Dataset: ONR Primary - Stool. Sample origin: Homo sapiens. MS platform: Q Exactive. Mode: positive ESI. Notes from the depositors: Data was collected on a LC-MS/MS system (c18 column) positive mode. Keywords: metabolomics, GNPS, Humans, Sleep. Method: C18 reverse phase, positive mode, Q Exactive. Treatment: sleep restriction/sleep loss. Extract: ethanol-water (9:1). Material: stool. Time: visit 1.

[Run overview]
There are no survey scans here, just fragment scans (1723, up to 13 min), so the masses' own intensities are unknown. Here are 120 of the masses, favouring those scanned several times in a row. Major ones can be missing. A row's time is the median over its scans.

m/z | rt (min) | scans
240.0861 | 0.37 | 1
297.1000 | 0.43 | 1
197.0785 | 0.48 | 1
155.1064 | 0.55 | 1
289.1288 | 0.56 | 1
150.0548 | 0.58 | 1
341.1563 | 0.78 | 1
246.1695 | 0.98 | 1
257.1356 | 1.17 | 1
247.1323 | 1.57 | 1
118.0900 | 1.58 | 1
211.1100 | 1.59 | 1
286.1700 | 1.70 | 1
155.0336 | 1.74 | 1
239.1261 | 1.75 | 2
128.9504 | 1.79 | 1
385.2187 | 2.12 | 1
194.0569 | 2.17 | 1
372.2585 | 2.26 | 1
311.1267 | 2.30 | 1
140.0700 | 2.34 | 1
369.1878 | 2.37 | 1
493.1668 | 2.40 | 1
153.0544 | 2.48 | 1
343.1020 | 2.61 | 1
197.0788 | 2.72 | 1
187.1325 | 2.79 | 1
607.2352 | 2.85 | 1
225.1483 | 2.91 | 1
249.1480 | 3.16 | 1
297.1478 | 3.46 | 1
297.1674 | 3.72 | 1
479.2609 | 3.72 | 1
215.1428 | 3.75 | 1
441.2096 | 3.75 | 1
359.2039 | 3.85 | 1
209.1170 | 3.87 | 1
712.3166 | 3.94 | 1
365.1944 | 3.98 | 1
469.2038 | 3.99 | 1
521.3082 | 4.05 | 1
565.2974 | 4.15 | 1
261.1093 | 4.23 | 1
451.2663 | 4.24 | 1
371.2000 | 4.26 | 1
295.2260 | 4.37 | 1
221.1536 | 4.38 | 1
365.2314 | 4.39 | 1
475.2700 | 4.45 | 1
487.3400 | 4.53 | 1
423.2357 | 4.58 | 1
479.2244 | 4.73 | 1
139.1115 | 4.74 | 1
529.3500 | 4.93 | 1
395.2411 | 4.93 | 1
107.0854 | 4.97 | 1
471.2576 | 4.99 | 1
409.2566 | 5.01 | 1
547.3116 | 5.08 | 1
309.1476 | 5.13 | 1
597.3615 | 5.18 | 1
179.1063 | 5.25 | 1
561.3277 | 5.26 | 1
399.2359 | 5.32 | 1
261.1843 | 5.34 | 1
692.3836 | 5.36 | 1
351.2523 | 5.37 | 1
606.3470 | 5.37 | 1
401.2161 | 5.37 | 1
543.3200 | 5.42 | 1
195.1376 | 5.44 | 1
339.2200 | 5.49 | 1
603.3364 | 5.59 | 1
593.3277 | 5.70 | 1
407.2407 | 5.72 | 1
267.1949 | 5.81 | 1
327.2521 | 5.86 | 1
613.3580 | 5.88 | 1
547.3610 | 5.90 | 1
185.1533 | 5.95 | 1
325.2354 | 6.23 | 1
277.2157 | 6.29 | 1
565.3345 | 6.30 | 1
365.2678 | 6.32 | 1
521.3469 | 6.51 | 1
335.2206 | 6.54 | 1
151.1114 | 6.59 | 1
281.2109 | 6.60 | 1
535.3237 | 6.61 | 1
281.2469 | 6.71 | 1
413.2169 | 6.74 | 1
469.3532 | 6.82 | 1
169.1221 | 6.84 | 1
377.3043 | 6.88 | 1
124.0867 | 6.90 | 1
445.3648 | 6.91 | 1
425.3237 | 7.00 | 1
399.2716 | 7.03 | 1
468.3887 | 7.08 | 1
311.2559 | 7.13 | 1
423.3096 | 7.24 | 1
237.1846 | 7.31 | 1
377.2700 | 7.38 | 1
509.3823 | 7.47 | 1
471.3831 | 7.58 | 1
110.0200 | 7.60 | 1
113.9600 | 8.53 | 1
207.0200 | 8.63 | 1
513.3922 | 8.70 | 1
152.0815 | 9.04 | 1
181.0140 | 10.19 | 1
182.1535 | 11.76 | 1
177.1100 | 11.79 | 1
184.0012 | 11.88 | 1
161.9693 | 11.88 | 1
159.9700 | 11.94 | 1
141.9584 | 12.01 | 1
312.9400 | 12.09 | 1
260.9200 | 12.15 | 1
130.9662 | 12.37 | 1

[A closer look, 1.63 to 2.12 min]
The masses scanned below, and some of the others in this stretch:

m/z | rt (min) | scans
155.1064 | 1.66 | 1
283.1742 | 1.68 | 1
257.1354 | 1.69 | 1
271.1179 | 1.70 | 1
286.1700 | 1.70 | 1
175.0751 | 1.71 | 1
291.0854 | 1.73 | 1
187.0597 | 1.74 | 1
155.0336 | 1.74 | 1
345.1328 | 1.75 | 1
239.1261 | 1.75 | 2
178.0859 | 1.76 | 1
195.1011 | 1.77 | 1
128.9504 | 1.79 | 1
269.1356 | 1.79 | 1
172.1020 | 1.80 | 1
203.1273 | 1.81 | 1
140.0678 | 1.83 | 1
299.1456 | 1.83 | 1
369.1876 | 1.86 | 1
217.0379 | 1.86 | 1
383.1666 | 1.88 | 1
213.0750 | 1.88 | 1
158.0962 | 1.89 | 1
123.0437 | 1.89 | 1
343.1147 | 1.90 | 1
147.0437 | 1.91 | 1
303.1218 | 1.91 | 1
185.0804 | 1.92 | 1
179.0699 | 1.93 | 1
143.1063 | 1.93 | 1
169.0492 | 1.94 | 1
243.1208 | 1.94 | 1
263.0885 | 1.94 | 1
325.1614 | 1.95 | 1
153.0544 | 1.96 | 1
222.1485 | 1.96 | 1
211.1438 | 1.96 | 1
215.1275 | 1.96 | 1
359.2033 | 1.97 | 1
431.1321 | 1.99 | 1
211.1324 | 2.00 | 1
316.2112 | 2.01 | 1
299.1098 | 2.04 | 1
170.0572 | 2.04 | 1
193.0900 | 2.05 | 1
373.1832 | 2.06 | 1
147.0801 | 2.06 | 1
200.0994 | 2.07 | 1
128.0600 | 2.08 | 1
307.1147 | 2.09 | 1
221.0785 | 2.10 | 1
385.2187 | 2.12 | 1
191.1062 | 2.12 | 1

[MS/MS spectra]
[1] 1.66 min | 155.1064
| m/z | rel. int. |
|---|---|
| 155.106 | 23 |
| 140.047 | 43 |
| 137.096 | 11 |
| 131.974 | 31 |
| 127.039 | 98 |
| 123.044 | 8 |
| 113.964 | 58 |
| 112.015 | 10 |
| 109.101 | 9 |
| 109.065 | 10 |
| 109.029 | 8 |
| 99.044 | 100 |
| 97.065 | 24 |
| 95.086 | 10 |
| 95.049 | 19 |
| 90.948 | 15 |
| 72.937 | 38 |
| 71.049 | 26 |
C9H15O2+; most likely C9H14O2 as [M+H]+. No structure assigned. Some main peaks are unassigned, so the spectrum may be mixed.

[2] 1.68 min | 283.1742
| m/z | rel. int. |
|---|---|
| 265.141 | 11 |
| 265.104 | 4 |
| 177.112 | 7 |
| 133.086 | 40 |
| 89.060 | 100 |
Level 2: Hexaethylene glycol | C12H26O7 | [M+H]+ | OCCOCCOCCOCCOCCOCCO.
Peaks:
- 89.060 = C4H9O2+ from *CCOCCO
- 133.086 = C6H13O3+ from *CCOCCOCCO
- 177.112 = C8H17O4+ from *CCOCCOCCOCCO

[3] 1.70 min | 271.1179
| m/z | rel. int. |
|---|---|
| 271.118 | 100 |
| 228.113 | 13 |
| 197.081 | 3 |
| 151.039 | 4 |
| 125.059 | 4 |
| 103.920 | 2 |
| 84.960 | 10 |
Neutral losses: HNCO to 228.113, C6H10O4 to 125.059. Small ions: 125.059 C7H9O2+. Formula: undetermined. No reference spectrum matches.

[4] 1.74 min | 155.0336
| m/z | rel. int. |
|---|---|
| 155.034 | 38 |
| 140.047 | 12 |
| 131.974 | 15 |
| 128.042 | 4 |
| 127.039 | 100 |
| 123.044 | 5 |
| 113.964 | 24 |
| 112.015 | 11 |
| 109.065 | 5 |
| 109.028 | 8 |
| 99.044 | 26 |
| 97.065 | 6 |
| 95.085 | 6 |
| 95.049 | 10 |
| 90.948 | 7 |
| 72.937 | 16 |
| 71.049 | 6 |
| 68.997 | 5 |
C7H7O4+; most likely C7H6O4 as [M+H]+. No structure assigned. Estimated probability 0.95.
Peaks:
- 68.997 = C3HO2+ loss of C4H6O2
- 71.049 = C4H7O+ loss of C3O3
- 99.044 = C5H7O2+ loss of C2O2
- 109.028 = C6H5O2+ loss of CH2O2
- 112.015 = C5H4O3+•
- 127.039 = C6H7O3+ loss of CO
- 155.034 = precursor

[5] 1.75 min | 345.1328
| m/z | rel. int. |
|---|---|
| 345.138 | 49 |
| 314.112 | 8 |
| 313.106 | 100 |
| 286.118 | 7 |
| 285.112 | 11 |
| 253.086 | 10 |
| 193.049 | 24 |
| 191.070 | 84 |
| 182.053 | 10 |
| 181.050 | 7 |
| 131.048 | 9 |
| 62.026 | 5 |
Best ion formula, uncertain: C19H21O6+. Estimated probability 0.83.
Peaks:
- 131.048 = C9H7O+
- 181.050 = C9H9O4+ loss of C10H12O2
- 191.070 = C11H11O3+ loss of C8H10O3
- 193.049 = C10H9O4+ loss of C9H12O2
- 253.086 = C16H13O3+ loss of C3H8O3
- 285.112 = C17H17O4+ loss of C2H4O2
- 313.106 = C18H17O5+ loss of CH4O

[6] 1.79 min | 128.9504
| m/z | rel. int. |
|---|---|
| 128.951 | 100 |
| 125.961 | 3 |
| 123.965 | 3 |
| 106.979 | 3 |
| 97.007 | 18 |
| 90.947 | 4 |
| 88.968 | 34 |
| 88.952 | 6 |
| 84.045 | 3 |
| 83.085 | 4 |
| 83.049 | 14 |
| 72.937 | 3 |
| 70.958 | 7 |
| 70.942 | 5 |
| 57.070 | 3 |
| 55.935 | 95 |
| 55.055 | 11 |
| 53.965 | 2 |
Reads as inorganic or metal-containing ion. This scan alone may not settle the call. Estimated probability 0.78.

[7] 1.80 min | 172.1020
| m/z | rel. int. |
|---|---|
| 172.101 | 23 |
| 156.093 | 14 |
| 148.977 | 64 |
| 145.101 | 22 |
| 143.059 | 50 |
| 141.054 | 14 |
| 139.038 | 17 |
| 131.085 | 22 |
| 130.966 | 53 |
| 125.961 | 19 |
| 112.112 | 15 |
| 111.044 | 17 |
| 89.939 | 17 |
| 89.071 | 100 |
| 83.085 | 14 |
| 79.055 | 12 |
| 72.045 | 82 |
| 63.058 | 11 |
Small ions: 112.112 C7H14N+. Formula: undetermined. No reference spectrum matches.

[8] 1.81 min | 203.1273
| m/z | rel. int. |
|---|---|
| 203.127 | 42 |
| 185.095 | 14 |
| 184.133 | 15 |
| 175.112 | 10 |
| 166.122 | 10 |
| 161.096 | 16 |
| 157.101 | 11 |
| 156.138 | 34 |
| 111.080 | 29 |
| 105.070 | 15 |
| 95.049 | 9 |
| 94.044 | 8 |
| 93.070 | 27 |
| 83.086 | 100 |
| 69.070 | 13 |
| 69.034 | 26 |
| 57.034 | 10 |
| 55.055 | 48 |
Best ion formula, uncertain: C10H19O4+. Another ion of the same compound would help confirm this. Estimated probability 0.80.
Peaks:
- 55.055 = C4H7+ loss of C6H12O4
- 57.034 = C3H5O+ loss of C7H14O3
- 69.034 = C4H5O+ loss of C6H14O3
- 69.070 = C5H9+ loss of C5H10O4
- 83.086 = C6H11+ loss of C4H8O4
- 93.070 = C7H9+
- 95.049 = C6H7O+
- 105.070 = C8H9+
- 111.080 = C7H11O+ loss of C3H8O3
- 203.127 = precursor

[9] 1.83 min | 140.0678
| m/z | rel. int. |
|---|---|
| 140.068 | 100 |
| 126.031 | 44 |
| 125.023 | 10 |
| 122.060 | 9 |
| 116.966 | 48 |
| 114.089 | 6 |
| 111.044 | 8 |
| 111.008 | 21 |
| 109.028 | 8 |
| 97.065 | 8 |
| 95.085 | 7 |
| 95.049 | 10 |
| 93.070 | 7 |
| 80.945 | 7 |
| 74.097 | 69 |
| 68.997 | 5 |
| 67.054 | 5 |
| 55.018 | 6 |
Best ion formula, uncertain: C5H11NNaO2+. The call may need more than this one scan. Some main peaks are unassigned, so the spectrum may be mixed.

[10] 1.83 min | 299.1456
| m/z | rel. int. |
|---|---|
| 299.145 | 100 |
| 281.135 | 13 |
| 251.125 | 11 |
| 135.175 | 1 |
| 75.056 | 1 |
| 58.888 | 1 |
C13H24NaO6+; most likely C13H24O6 as [M+Na]+. No structure assigned. This scan alone may not settle the call. Estimated probability 0.89.
Peaks:
- 251.125 = C12H20NaO4+ loss of CH4O2
- 281.135 = C13H22NaO5+ loss of H2O
- 299.145 = precursor

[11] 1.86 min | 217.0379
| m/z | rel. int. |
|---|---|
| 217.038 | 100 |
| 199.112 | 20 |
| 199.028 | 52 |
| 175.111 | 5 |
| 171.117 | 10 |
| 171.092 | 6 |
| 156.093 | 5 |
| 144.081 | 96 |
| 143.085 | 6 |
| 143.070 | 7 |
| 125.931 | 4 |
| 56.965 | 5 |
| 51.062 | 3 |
Neutral losses: H2O to 199.028. Formula: undetermined. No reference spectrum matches.

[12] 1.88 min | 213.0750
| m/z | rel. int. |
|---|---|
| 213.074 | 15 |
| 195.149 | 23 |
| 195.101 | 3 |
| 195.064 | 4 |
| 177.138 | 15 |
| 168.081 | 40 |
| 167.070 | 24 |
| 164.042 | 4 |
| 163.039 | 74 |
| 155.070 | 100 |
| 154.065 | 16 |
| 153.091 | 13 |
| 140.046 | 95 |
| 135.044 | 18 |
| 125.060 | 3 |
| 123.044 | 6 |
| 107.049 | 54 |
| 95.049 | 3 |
Likely Danielone, COc1cc(C(=O)CO)cc(OC)c1O (C10H12O5, [M+H]+). Estimated probability 0.73.
Peaks:
- 107.049 = C7H7O+ loss of C3H6O4
- 123.044 = C7H7O2+ loss of C3H6O3
- 135.044 = C8H7O2+ methylenedioxybenzyl or methoxybenzoyl
- 140.046 = C7H8O3+•
- 155.070 = C8H11O3+ from *c1cc(OC)c(O)c(OC)c1
- 163.039 = C9H7O3+
- 167.070 = C9H11O3+ loss of CH2O2
- 195.064 = C10H11O4+ loss of H2O
- 213.074 = precursor
Ranked candidates for C10H12O5 [M+H]+:
- Danielone, COc1cc(C(=O)CO)cc(OC)c1O, p=73%
- other, p=27%

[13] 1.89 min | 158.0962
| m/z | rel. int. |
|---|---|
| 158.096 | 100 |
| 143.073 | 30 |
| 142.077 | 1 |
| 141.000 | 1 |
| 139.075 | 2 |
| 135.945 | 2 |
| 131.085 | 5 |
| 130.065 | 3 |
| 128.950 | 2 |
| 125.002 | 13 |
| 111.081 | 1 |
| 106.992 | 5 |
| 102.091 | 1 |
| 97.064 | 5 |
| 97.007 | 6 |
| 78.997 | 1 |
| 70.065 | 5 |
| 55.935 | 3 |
Composition C11H12N+; not identified further. Estimated probability 0.95.
Peaks:
- 70.065 = C4H8N+ loss of C7H4
- 130.065 = C9H8N+ loss of C2H4
- 131.085 = C10H11+ loss of HCN
- 143.073 = C10H9N+•
- 158.096 = precursor

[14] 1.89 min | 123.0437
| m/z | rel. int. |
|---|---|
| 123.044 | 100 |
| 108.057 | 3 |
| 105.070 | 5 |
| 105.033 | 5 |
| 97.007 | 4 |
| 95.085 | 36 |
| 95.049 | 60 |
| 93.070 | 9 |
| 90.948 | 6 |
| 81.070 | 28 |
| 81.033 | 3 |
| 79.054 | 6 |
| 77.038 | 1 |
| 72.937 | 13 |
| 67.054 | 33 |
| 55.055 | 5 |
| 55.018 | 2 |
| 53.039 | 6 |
Composition C7H7O2+; not identified further. Possibly formed in the source. Estimated probability 0.92.
Peaks:
- 53.039 = C4H5+ loss of C3H2O2
- 67.054 = C5H7+ loss of C2O2
- 79.054 = C6H7+ loss of CO2
- 81.033 = C5H5O+ loss of C2H2O
- 95.049 = C6H7O+ loss of CO
- 105.033 = C7H5O+ loss of H2O
- 123.044 = precursor

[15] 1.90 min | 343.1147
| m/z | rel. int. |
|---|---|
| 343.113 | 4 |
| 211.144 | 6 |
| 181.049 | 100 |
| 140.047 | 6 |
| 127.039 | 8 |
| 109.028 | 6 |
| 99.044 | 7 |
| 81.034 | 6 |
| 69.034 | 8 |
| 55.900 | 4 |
Ranked ion formulas (unconfirmed): C17H20NaO6+, score 0.55; C14H24KO7+, score 0.16. If right, neutral C17H20O6, [M+Na]+. If C17H20NaO6+: fragment formulas: 181.049 C9H9O4+, 127.039 C6H7O3+, 109.028 C6H5O2+, 99.044 C5H7O2+, 81.034 C5H5O+, 69.034 C4H5O+. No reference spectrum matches.

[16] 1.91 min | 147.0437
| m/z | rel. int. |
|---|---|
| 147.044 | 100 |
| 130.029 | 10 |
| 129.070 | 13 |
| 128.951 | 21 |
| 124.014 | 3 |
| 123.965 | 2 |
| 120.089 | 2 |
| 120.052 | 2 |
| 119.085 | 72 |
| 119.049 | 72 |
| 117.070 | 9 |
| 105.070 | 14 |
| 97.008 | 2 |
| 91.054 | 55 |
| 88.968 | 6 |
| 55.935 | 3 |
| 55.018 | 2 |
Composition C9H7O2+; not identified further. Possibly formed in the source.

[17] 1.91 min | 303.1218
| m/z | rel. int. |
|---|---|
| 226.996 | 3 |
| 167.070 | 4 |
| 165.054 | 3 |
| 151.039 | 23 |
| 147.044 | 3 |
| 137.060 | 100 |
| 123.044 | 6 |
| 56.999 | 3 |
Composition C17H19O5+; not identified further. Estimated probability 1.00.
Peaks:
- 123.044 = C7H7O2+ loss of C10H12O3
- 137.060 = C8H9O2+ loss of C9H10O3
- 151.039 = C8H7O3+ loss of C9H12O2

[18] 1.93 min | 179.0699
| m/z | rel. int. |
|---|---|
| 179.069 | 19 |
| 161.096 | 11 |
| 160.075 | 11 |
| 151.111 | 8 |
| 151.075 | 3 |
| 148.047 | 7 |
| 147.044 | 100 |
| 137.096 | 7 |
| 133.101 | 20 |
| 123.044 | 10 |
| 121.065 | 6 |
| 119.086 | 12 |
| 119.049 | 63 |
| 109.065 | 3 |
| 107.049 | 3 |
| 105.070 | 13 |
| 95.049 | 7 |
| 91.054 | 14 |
Tentatively Methyl 4-hydroxycinnamate, COC(=O)C=Cc1ccc(O)cc1 or a related isomer (C10H10O3, [M+H]+). Estimated probability 0.53.
Peaks:
- 91.054 = C7H7+ loss of C3H4O3
- 95.049 = C6H7O+ loss of C4H4O2
- 105.070 = C8H9+ loss of C2H2O3
- 119.049 = C8H7O+ loss of C2H4O2
- 121.065 = C8H9O+ loss of C2H2O2
- 123.044 = C7H7O2+ loss of C3H4O
- 147.044 = C9H7O2+ loss of CH4O
- 179.069 = precursor
Ranked candidates for C10H10O3 [M+H]+:
- Methyl 4-hydroxycinnamate, COC(=O)C=Cc1ccc(O)cc1, p=39%
- Coniferyl aldehyde, COc1cc(C=CC=O)ccc1O, p=7%
- other, p=54%

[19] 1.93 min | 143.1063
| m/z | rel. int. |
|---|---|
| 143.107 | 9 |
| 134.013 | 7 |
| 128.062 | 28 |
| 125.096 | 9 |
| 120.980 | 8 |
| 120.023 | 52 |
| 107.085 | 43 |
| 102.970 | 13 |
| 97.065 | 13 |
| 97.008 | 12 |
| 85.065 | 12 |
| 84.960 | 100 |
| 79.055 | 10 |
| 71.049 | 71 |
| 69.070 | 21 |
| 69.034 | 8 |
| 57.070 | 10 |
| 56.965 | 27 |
Composition C8H15O2+; not identified further. Some main peaks are unassigned, so the spectrum may be mixed.

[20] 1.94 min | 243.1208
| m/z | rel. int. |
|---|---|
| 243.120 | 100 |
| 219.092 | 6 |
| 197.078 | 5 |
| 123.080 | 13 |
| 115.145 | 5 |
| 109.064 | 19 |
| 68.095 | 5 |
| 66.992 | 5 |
Small ions: 109.064 C7H9O+. Formula: undetermined. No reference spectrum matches.

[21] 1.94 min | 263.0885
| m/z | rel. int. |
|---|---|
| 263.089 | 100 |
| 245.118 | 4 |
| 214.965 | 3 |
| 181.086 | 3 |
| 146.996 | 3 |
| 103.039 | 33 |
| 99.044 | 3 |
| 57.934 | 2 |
Small ions: 103.039 C4H7O3+, 99.044 C5H7O2+. Ranked ion formulas (unconfirmed): C12H16NaO5+, score 0.08. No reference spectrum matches.

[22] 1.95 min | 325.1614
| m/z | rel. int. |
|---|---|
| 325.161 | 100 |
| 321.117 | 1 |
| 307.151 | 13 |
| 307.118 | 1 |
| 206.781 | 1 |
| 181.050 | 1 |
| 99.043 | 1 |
C15H26NaO6+; most likely C15H26O6 as [M+Na]+. No structure assigned. Estimated probability 0.91.
Peaks:
- 99.043 = C5H7O2+
- 307.151 = C15H24NaO5+ loss of H2O
- 325.161 = precursor

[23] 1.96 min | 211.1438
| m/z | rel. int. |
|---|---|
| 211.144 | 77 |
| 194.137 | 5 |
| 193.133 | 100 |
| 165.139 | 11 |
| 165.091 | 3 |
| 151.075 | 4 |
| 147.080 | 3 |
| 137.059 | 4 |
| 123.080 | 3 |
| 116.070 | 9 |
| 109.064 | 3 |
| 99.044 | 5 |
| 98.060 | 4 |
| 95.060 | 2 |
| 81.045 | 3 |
C11H19N2O2+; most likely C11H18N2O2 as [M+H]+. No structure assigned. Estimated probability 0.94.
Peaks:
- 98.060 = C5H8NO+ loss of C6H11NO
- 99.044 = C5H7O2+ loss of C6H12N2
- 116.070 = C5H10NO2+ loss of C6H9N
- 165.139 = C10H17N2+ loss of CH2O2
- 193.133 = C11H17N2O+ loss of H2O
- 211.144 = precursor
Ranked candidates for C11H18N2O2 [M+H]+:
- 8-(1H-imidazol-5-yl)octanoic acid, O=C(O)CCCCCCCc1cnc[nH]1, p=49%
- other, p=51%

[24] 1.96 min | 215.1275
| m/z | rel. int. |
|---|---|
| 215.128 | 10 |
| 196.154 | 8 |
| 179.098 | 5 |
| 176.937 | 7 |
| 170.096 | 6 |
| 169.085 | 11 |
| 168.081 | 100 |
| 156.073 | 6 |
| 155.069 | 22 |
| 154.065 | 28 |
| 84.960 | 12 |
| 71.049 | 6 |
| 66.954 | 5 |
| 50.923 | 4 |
Small ions: 170.096 C12H12N+, 71.049 C4H7O+. Formula: undetermined. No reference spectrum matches.

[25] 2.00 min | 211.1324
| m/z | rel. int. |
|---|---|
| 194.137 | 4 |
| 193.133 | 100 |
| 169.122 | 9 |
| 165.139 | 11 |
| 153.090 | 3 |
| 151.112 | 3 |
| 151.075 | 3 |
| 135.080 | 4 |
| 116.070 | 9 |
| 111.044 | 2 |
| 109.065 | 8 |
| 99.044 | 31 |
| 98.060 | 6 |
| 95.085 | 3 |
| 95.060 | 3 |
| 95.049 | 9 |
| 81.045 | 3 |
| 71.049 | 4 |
Best ion formula, uncertain: C12H19O3+.

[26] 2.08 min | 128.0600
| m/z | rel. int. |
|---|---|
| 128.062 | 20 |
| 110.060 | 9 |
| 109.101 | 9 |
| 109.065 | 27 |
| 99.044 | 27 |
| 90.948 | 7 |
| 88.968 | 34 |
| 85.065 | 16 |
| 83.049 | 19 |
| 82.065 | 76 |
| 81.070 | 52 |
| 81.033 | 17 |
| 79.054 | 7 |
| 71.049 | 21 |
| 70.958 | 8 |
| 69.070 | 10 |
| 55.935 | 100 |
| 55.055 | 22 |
Small ions: 83.049 C5H7O+, 82.065 C5H8N+, 81.033 C5H5O+, 79.054 C6H7+, 71.049 C4H7O+, 55.055 C4H7+. Formula: undetermined. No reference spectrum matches.

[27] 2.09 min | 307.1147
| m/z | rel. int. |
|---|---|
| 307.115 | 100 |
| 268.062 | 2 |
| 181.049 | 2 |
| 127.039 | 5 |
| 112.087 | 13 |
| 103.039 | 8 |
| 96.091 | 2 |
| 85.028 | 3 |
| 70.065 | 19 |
Ranked ion formulas (unconfirmed): C12H15N6O4+, score 0.50. If right, neutral C12H14N6O4, [M+H]+. If C12H15N6O4+: assigned ions: 127.039 C6H7O3+, 112.087 C5H10N3+, 103.039 C4H7O3+, 85.028 C4H5O2+, 70.065 C4H8N+. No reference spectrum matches.

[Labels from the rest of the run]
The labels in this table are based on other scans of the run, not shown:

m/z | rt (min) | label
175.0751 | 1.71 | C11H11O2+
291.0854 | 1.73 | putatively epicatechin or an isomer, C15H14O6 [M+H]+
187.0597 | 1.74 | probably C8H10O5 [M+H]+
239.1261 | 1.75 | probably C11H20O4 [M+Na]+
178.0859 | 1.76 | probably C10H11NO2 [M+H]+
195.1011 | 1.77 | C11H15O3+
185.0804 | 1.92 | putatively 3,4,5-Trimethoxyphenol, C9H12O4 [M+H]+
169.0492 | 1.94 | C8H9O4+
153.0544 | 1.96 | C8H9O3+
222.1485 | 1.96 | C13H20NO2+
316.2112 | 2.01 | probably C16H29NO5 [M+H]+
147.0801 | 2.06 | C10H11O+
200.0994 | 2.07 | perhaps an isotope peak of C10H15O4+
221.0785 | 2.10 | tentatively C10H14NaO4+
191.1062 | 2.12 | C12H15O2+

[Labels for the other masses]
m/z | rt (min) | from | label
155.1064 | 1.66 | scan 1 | probably C9H14O2 [M+H]+ (the spectrum may be mixed)
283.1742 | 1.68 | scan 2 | putatively Hexaethylene glycol, C12H26O7 [M+H]+, usually a lab contaminant
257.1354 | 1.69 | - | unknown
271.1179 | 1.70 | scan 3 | unknown
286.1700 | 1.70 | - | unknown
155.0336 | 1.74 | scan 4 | probably C7H6O4 [M+H]+
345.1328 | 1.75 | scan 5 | tentatively C19H21O6+
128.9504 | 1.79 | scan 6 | probably an inorganic or metal-containing ion
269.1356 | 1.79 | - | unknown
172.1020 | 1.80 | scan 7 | unknown
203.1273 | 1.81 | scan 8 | tentatively C10H19O4+
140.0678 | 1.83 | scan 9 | tentatively C5H11NNaO2+ (the spectrum may be mixed)
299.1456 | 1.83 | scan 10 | probably C13H24O6 [M+Na]+
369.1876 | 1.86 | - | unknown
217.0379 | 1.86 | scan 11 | unknown
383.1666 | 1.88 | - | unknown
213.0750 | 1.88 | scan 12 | likely Danielone, C10H12O5 [M+H]+
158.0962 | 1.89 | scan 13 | C11H12N+
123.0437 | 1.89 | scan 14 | C7H7O2+
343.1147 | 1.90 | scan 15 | unknown
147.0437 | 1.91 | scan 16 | probably C9H7O2+
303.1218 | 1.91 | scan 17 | C17H19O5+
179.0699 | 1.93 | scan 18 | tentatively Methyl 4-hydroxycinnamate or an isomer, C10H10O3 [M+H]+
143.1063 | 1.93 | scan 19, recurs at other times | probably C8H15O2+ (the spectrum may be mixed) (perhaps background, or a peak's tail)
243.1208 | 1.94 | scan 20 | unknown
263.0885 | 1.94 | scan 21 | unknown
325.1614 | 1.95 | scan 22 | probably C15H26O6 [M+Na]+
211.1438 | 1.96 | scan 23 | probably C11H18N2O2 [M+H]+
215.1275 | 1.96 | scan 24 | unknown
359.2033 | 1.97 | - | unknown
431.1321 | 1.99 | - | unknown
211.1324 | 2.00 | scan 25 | tentatively C12H19O3+
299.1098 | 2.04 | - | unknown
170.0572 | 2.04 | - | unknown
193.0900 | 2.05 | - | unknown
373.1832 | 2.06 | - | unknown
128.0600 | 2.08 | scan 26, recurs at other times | unknown (perhaps background, or a peak's tail)
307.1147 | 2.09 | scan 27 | unknown
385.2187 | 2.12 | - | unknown